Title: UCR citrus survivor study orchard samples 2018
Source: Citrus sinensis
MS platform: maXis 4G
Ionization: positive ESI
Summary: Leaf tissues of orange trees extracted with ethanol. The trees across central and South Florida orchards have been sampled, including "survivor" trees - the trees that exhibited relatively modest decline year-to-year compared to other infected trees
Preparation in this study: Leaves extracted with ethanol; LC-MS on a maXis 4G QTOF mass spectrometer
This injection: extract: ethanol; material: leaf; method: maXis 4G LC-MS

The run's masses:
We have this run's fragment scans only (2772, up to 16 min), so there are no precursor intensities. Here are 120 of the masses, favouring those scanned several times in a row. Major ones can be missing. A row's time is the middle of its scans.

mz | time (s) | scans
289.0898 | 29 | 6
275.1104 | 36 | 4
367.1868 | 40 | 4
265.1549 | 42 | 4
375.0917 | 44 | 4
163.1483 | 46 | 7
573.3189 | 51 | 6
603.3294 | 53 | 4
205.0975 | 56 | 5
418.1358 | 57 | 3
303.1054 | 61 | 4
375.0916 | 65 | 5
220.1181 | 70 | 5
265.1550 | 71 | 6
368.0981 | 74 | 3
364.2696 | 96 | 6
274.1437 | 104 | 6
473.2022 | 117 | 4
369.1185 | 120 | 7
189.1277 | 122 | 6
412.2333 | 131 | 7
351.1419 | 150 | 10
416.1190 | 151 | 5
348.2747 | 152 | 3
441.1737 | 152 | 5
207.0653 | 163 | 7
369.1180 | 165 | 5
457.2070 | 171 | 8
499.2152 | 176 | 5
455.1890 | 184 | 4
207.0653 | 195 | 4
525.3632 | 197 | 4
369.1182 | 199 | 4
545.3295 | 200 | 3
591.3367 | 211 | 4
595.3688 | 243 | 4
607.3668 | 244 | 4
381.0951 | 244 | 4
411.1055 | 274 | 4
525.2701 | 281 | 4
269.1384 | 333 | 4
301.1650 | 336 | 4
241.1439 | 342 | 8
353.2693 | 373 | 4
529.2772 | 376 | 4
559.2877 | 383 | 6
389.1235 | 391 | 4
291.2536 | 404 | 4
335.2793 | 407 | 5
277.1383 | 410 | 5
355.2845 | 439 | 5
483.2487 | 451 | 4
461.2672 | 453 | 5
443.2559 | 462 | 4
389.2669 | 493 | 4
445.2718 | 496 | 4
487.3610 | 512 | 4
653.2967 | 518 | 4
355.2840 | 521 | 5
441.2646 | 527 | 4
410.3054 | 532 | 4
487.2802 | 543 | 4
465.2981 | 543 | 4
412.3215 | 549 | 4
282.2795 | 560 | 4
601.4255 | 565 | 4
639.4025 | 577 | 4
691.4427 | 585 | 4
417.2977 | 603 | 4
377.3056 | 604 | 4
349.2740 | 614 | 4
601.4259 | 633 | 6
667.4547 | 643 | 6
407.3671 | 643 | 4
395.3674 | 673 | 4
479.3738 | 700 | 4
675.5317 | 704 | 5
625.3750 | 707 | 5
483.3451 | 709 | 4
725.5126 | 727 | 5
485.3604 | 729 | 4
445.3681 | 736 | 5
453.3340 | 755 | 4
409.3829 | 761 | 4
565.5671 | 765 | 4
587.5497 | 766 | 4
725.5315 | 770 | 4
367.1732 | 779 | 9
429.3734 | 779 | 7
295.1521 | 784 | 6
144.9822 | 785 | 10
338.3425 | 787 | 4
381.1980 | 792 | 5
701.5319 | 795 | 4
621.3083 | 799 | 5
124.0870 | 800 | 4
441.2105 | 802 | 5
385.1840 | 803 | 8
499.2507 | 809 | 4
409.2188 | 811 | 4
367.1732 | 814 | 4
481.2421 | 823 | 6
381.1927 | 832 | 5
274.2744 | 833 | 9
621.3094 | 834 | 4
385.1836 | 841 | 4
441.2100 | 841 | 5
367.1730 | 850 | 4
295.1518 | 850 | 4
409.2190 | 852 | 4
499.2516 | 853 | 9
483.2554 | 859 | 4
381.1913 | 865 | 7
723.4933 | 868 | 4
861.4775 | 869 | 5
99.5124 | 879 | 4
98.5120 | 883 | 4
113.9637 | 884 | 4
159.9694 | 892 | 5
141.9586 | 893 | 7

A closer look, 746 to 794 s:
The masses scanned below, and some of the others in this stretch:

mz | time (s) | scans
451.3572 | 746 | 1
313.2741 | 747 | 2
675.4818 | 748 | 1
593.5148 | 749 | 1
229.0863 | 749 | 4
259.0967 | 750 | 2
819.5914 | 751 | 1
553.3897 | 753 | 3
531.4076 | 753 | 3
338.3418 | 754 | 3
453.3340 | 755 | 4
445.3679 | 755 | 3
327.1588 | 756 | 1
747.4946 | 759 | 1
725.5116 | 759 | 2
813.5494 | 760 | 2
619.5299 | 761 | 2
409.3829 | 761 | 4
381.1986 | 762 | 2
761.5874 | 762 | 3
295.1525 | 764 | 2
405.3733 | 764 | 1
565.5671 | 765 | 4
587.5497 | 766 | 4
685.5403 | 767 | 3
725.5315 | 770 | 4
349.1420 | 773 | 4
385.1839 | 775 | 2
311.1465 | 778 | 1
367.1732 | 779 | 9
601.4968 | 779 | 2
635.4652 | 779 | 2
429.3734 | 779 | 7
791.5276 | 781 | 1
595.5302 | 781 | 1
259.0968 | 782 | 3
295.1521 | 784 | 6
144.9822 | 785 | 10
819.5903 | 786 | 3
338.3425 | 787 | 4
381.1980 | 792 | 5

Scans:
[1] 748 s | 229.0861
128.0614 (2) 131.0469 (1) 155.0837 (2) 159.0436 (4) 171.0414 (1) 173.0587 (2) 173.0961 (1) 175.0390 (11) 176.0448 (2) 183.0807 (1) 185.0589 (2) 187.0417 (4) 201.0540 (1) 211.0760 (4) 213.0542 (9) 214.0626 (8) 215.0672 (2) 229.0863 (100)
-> Ion formula C14H13O3+; adduct and structure open.
Assigned peaks:
  m/z 128.0614 C10H8+•
  m/z 159.0436 C10H7O2+
  m/z 173.0587 C11H9O2+
  m/z 173.0961 C12H13O+
  m/z 175.0390 C10H7O3+
  m/z 183.0807 C13H11O+
  m/z 185.0589 C12H9O2+
  m/z 201.0540 C12H9O3+
  m/z 211.0760 C14H11O2+
  m/z 213.0542 C13H9O3+
  m/z 214.0626 C13H10O3+•
  m/z 229.0863 C14H13O3+ precursor

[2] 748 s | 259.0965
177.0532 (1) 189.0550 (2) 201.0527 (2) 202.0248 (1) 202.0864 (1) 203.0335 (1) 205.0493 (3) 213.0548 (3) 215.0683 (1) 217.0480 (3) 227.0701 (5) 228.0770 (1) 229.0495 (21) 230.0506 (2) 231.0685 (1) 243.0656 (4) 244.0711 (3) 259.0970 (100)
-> Ion C15H15O4+, likely [M+H]+ of C15H14O4; structure open.
Assigned peaks:
  m/z 189.0550 C11H9O3+
  m/z 203.0335 C11H7O4+
  m/z 205.0493 C11H9O4+
  m/z 213.0548 C13H9O3+
  m/z 227.0701 C14H11O3+
  m/z 229.0495 C13H9O4+
  m/z 243.0656 C14H11O4+
  m/z 259.0970 C15H15O4+ precursor
Ranked candidates for C15H14O4 [M+H]+:
  Xanthoxyletin, COc1c2c(cc3oc(=O)ccc13)OC(C)(C)C=C2 (0.24)
  5-Methoxyseselin, COc1cc2c(c3oc(=O)ccc13)C=CC(C)(C)O2 (0.07)
  something else (0.69)

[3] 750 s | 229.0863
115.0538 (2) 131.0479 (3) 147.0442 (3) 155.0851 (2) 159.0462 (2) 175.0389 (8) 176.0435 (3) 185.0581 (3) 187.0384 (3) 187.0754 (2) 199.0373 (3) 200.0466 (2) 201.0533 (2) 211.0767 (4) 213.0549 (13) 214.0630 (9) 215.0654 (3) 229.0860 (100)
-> Ion C14H13O3+, likely [M+H]+ of C14H12O3; structure open.
Assigned peaks:
  m/z 115.0538 C9H7+
  m/z 147.0442 C9H7O2+
  m/z 155.0851 C12H11+
  m/z 175.0389 C10H7O3+
  m/z 187.0384 C11H7O3+
  m/z 187.0754 C12H11O2+
  m/z 200.0466 C12H8O3+•
  m/z 213.0549 C13H9O3+
  m/z 214.0630 C13H10O3+•
  m/z 229.0860 C14H13O3+ precursor
Ranked candidates for C14H12O3 [M+H]+:
  Seselin, CC1(C)C=Cc2c(ccc3ccc(=O)oc23)O1 (0.19)
  Xanthyletin, CC1(C)C=Cc2cc3ccc(=O)oc3cc2O1 (0.11)
  something else (0.70)

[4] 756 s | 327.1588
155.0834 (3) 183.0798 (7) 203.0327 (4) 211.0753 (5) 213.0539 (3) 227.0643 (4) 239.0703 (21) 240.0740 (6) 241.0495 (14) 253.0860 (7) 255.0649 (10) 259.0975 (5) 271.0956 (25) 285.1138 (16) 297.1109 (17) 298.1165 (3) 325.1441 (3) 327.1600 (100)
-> Ion C20H23O4+, likely [M+H]+ of C20H22O4; structure open.
Assigned peaks:
  m/z 183.0798 C13H11O+
  m/z 211.0753 C14H11O2+
  m/z 213.0539 C13H9O3+
  m/z 239.0703 C15H11O3+
  m/z 241.0495 C14H9O4+
  m/z 253.0860 C16H13O3+
  m/z 255.0649 C15H11O4+
  m/z 271.0956 C16H15O4+
  m/z 297.1109 C18H17O4+
  m/z 327.1600 C20H23O4+ precursor
Ranked candidates for C20H22O4 [M+H]+:
  Dentatin, C=CC(C)(C)c1c2c(c(OC)c3ccc(=O)oc13)C=CC(C)(C)O2 (0.29)
  C=CC(C)(C)c1c(OC)c2c(c3ccc(=O)oc13)OC(C)(C)C=C2 (0.17)
  something else (0.54)

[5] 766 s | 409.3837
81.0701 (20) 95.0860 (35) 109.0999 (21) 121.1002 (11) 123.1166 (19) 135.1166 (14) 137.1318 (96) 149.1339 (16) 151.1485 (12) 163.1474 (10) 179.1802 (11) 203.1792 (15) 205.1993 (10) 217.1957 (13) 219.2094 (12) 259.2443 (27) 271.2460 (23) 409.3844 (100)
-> Ion formula C30H49+; adduct and structure open.
Assigned peaks:
  m/z 81.0701 C6H9+
  m/z 95.0860 C7H11+
  m/z 121.1002 C9H13+
  m/z 123.1166 C9H15+
  m/z 135.1166 C10H15+
  m/z 137.1318 C10H17+
  m/z 151.1485 C11H19+
  m/z 163.1474 C12H19+
  m/z 179.1802 C13H23+
  m/z 203.1792 C15H23+
  m/z 217.1957 C16H25+
  m/z 409.3844 C30H49+ precursor

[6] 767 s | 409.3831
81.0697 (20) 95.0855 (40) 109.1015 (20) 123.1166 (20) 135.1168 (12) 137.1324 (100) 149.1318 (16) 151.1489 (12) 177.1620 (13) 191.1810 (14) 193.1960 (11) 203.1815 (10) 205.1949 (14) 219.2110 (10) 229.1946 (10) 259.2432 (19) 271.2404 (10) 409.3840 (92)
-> Ion formula C30H49+; adduct and structure open.
Assigned peaks:
  m/z 81.0697 C6H9+
  m/z 95.0855 C7H11+
  m/z 109.1015 C8H13+
  m/z 123.1166 C9H15+
  m/z 135.1168 C10H15+
  m/z 137.1324 C10H17+
  m/z 149.1318 C11H17+
  m/z 151.1489 C11H19+
  m/z 205.1949 C15H25+
  m/z 219.2110 C16H27+
  m/z 229.1946 C17H25+

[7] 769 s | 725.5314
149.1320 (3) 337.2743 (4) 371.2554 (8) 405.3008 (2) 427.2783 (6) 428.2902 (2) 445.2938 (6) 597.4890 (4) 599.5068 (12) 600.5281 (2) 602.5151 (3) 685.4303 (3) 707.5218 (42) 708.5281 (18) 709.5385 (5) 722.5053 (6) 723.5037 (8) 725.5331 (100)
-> Losses from the precursor: H2O to 707.5218. Low-mass fragments fit 149.1320 C11H17+.

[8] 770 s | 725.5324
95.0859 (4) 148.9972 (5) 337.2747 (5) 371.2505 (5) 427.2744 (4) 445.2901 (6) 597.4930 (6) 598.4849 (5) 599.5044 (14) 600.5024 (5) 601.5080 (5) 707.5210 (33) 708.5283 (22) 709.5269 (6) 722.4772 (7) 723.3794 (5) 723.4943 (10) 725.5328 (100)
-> Losses from the precursor: H2O to 707.5210. Low-mass fragments fit 95.0859 C7H11+.

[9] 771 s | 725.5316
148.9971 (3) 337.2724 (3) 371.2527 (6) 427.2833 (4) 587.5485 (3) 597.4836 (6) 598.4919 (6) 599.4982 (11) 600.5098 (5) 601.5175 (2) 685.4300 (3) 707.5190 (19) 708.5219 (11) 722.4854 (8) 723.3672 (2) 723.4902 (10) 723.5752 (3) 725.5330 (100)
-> Losses from the precursor: H2O to 707.5190.

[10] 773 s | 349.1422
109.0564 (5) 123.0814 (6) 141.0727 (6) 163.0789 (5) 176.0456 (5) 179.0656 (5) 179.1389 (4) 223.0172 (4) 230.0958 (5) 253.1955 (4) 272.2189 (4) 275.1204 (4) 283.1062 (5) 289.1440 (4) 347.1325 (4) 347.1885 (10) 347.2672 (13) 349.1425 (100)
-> Tentative composition C20H22NaO4+. This scan alone may not settle the call.

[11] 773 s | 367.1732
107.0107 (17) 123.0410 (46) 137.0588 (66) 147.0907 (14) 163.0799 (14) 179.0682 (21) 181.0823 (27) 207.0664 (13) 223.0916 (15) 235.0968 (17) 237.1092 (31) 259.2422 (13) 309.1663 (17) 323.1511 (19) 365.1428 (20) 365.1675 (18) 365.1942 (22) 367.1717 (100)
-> Tentative composition C17H28NaO7+. This spectrum alone may not be enough to confirm it.

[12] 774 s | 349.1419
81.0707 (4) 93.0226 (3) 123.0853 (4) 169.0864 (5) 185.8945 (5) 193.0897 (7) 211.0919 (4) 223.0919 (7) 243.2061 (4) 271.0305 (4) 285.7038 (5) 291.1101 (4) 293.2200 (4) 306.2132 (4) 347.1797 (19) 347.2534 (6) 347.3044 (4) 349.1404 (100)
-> Tentative composition C20H22NaO4+. This scan alone may not settle the call.

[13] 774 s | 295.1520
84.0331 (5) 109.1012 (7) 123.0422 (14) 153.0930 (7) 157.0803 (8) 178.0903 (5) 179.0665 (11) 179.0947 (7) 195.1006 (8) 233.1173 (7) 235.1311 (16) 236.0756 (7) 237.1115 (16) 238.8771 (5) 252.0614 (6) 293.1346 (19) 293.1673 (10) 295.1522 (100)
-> Tentative composition C14H24NaO5+. This scan alone may not settle the call.

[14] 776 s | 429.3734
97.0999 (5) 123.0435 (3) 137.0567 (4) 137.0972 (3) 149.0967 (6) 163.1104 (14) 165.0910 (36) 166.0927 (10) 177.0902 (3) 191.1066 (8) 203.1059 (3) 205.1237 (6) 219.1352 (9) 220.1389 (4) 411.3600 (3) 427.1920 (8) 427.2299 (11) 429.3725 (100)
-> Ion formula C29H49O2+; adduct and structure open.

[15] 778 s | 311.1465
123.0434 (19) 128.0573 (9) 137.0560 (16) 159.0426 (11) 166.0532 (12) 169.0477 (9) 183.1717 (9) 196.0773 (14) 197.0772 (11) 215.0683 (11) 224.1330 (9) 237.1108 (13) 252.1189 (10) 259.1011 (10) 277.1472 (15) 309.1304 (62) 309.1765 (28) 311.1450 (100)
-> Tentative composition C14H24NaO6+. This scan alone may not settle the call.

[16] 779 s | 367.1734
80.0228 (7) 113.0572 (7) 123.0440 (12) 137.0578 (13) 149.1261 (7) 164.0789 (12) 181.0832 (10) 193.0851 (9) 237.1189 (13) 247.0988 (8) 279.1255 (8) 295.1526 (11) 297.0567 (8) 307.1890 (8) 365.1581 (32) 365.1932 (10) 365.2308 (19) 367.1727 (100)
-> Low-mass fragments fit 123.0440 C7H7O2+.

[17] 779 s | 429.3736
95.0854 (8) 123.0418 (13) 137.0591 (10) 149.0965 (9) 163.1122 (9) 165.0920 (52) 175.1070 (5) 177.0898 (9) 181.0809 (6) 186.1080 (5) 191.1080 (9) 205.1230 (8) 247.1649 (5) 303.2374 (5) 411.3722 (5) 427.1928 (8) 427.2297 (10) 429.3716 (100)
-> Ion formula C29H49O2+; adduct and structure open.

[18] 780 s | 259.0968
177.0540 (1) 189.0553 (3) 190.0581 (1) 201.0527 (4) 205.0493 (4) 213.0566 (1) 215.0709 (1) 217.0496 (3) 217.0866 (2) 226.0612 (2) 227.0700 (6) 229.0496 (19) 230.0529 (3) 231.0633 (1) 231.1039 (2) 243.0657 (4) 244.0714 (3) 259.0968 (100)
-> Ion C15H15O4+, likely [M+H]+ of C15H14O4; structure open.
Assigned peaks:
  m/z 177.0540 C10H9O3+
  m/z 189.0553 C11H9O3+
  m/z 205.0493 C11H9O4+
  m/z 215.0709 C13H11O3+
  m/z 217.0496 C12H9O4+
  m/z 217.0866 C13H13O3+
  m/z 227.0700 C14H11O3+
  m/z 229.0496 C13H9O4+
  m/z 243.0657 C14H11O4+
  m/z 259.0968 C15H15O4+ precursor
Ranked candidates for C15H14O4 [M+H]+:
  Xanthoxyletin, COc1c2c(cc3oc(=O)ccc13)OC(C)(C)C=C2 (0.24)
  5-Methoxyseselin, COc1cc2c(c3oc(=O)ccc13)C=CC(C)(C)O2 (0.07)
  something else (0.69)

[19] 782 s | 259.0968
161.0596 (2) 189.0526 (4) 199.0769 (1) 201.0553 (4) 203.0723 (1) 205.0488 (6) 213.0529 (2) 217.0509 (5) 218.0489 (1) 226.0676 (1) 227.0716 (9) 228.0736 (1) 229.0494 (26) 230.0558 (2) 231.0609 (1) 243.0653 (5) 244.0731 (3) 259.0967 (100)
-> Ion formula C15H15O4+; adduct and structure open. This scan alone may not settle the call.
Assigned peaks:
  m/z 161.0596 C10H9O2+
  m/z 201.0553 C12H9O3+
  m/z 205.0488 C11H9O4+
  m/z 229.0494 C13H9O4+
  m/z 243.0653 C14H11O4+
  m/z 244.0731 C14H12O4+•
  m/z 259.0967 C15H15O4+ precursor
Ranked candidates for C15H14O4 [M+H]+:
  4-methoxy-8,8-dimethylpyrano[2,3-f]chromen-2-one, COc1cc(=O)oc2c3c(ccc12)OC(C)(C)C=C3 (0.07)
  Xanthoxyletin, COc1c2c(cc3oc(=O)ccc13)OC(C)(C)C=C2 (0.05)
  5-Methoxyseselin, COc1cc2c(c3oc(=O)ccc13)C=CC(C)(C)O2 (0.05)
  Alloxanthoxyletin, COc1cc2oc(=O)ccc2c2c1C=CC(C)(C)O2 (0.05)
  something else (0.78)

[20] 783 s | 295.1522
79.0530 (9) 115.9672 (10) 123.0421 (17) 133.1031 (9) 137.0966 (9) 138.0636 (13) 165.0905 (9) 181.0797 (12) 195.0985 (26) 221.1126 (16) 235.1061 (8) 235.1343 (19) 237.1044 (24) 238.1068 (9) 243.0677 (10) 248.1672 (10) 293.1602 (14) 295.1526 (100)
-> Tentative composition C14H24NaO5+. This scan alone may not settle the call.

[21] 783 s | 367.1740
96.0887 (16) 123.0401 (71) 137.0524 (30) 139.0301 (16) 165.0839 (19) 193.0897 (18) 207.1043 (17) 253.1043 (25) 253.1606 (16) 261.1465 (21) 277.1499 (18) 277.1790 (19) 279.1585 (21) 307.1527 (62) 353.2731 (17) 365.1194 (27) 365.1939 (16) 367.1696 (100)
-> Losses from the precursor: C2H4O2 to 307.1527.

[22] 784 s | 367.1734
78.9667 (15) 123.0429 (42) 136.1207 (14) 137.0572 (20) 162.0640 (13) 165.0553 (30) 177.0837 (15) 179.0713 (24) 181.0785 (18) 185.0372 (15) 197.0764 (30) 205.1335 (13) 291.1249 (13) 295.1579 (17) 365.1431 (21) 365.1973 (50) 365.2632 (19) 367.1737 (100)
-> Tentative composition C17H28NaO7+. This spectrum alone may not be enough to confirm it.

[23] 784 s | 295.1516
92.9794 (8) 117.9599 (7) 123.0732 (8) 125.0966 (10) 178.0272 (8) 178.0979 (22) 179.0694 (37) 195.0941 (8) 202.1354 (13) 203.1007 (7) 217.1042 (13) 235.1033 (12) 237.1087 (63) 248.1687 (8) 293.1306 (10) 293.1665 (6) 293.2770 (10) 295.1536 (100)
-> Losses from the precursor: C6H6 to 217.1042. Low-mass fragments fit 125.0966 C8H13O+.

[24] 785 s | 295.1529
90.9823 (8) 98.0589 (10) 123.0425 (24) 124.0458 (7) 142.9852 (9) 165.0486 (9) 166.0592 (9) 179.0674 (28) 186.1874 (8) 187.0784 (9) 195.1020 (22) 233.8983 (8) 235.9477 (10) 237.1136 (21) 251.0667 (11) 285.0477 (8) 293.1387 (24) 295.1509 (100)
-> Tentative composition C14H24NaO5+. This scan alone may not settle the call.

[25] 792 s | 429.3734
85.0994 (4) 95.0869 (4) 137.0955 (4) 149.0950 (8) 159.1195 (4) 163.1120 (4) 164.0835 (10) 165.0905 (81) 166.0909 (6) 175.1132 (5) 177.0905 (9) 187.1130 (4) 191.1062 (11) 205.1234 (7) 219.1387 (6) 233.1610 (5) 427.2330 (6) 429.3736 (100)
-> Ion formula C29H49O2+; adduct and structure open.
Assigned peaks:
  m/z 137.0955 C9H13O+
  m/z 163.1120 C11H15O+
  m/z 164.0835 C10H12O2+•
  m/z 165.0905 C10H13O2+
  m/z 177.0905 C11H13O2+
  m/z 191.1062 C12H15O2+
  m/z 219.1387 C14H19O2+
  m/z 429.3736 C29H49O2+ precursor

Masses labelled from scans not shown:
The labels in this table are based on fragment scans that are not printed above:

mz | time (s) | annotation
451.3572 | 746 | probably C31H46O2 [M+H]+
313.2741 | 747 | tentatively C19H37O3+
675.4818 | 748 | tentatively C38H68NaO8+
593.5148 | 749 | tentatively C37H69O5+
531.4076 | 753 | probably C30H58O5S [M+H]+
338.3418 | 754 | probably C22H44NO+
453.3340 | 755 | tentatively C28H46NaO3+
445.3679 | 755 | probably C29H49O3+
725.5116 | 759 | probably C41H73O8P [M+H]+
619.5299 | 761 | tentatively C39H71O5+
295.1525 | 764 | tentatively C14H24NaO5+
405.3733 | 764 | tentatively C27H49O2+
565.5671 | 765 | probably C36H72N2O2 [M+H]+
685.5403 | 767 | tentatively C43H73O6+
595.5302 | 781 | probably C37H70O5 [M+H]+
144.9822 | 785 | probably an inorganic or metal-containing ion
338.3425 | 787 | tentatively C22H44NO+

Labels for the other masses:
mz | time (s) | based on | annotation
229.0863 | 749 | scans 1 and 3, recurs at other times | probably C14H12O3 [M+H]+ (perhaps background, or a peak's tail)
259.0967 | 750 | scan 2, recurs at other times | probably C15H14O4 [M+H]+ (perhaps background, or a peak's tail)
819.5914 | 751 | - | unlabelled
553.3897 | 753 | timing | probably [M+Na]+ of the molecule that gives 531.4076 (C30H58O5S)
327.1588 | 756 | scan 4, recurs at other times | probably C20H22O4 [M+H]+ (perhaps background, or a peak's tail)
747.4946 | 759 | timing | probably [M+Na]+ of the molecule that gives 725.5116 (C41H73O8P)
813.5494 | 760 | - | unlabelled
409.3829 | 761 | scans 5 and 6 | C30H49+
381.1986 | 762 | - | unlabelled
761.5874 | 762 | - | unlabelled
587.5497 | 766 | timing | probably [M+Na]+ of the molecule that gives 565.5671 (C36H72N2O2)
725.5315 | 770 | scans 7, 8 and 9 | unlabelled
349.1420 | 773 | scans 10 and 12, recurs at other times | tentatively C20H22NaO4+ (perhaps background, or a peak's tail)
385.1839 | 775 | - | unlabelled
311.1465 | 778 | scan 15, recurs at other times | tentatively C14H24NaO6+ (perhaps background, or a peak's tail)
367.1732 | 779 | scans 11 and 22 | tentatively C17H28NaO7+
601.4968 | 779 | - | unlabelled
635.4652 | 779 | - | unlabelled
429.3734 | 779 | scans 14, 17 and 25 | probably C29H49O2+
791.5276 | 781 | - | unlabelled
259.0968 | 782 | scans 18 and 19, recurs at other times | probably C15H14O4 [M+H]+ (perhaps background, or a peak's tail)
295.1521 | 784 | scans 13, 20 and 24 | tentatively C14H24NaO5+
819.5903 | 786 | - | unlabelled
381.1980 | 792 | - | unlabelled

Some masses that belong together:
- At 753 s, 2 masses probably come from one molecule, C30H58O5S: 531.4076 [M+H]+ and 553.3897 [M+Na]+.
- At 759 s, 2 masses probably come from one molecule, C41H73O8P: 725.5116 [M+H]+ and 747.4946 [M+Na]+.
- At 765 s, 2 masses probably come from one molecule, C36H72N2O2: 565.5671 [M+H]+ and 587.5497 [M+Na]+.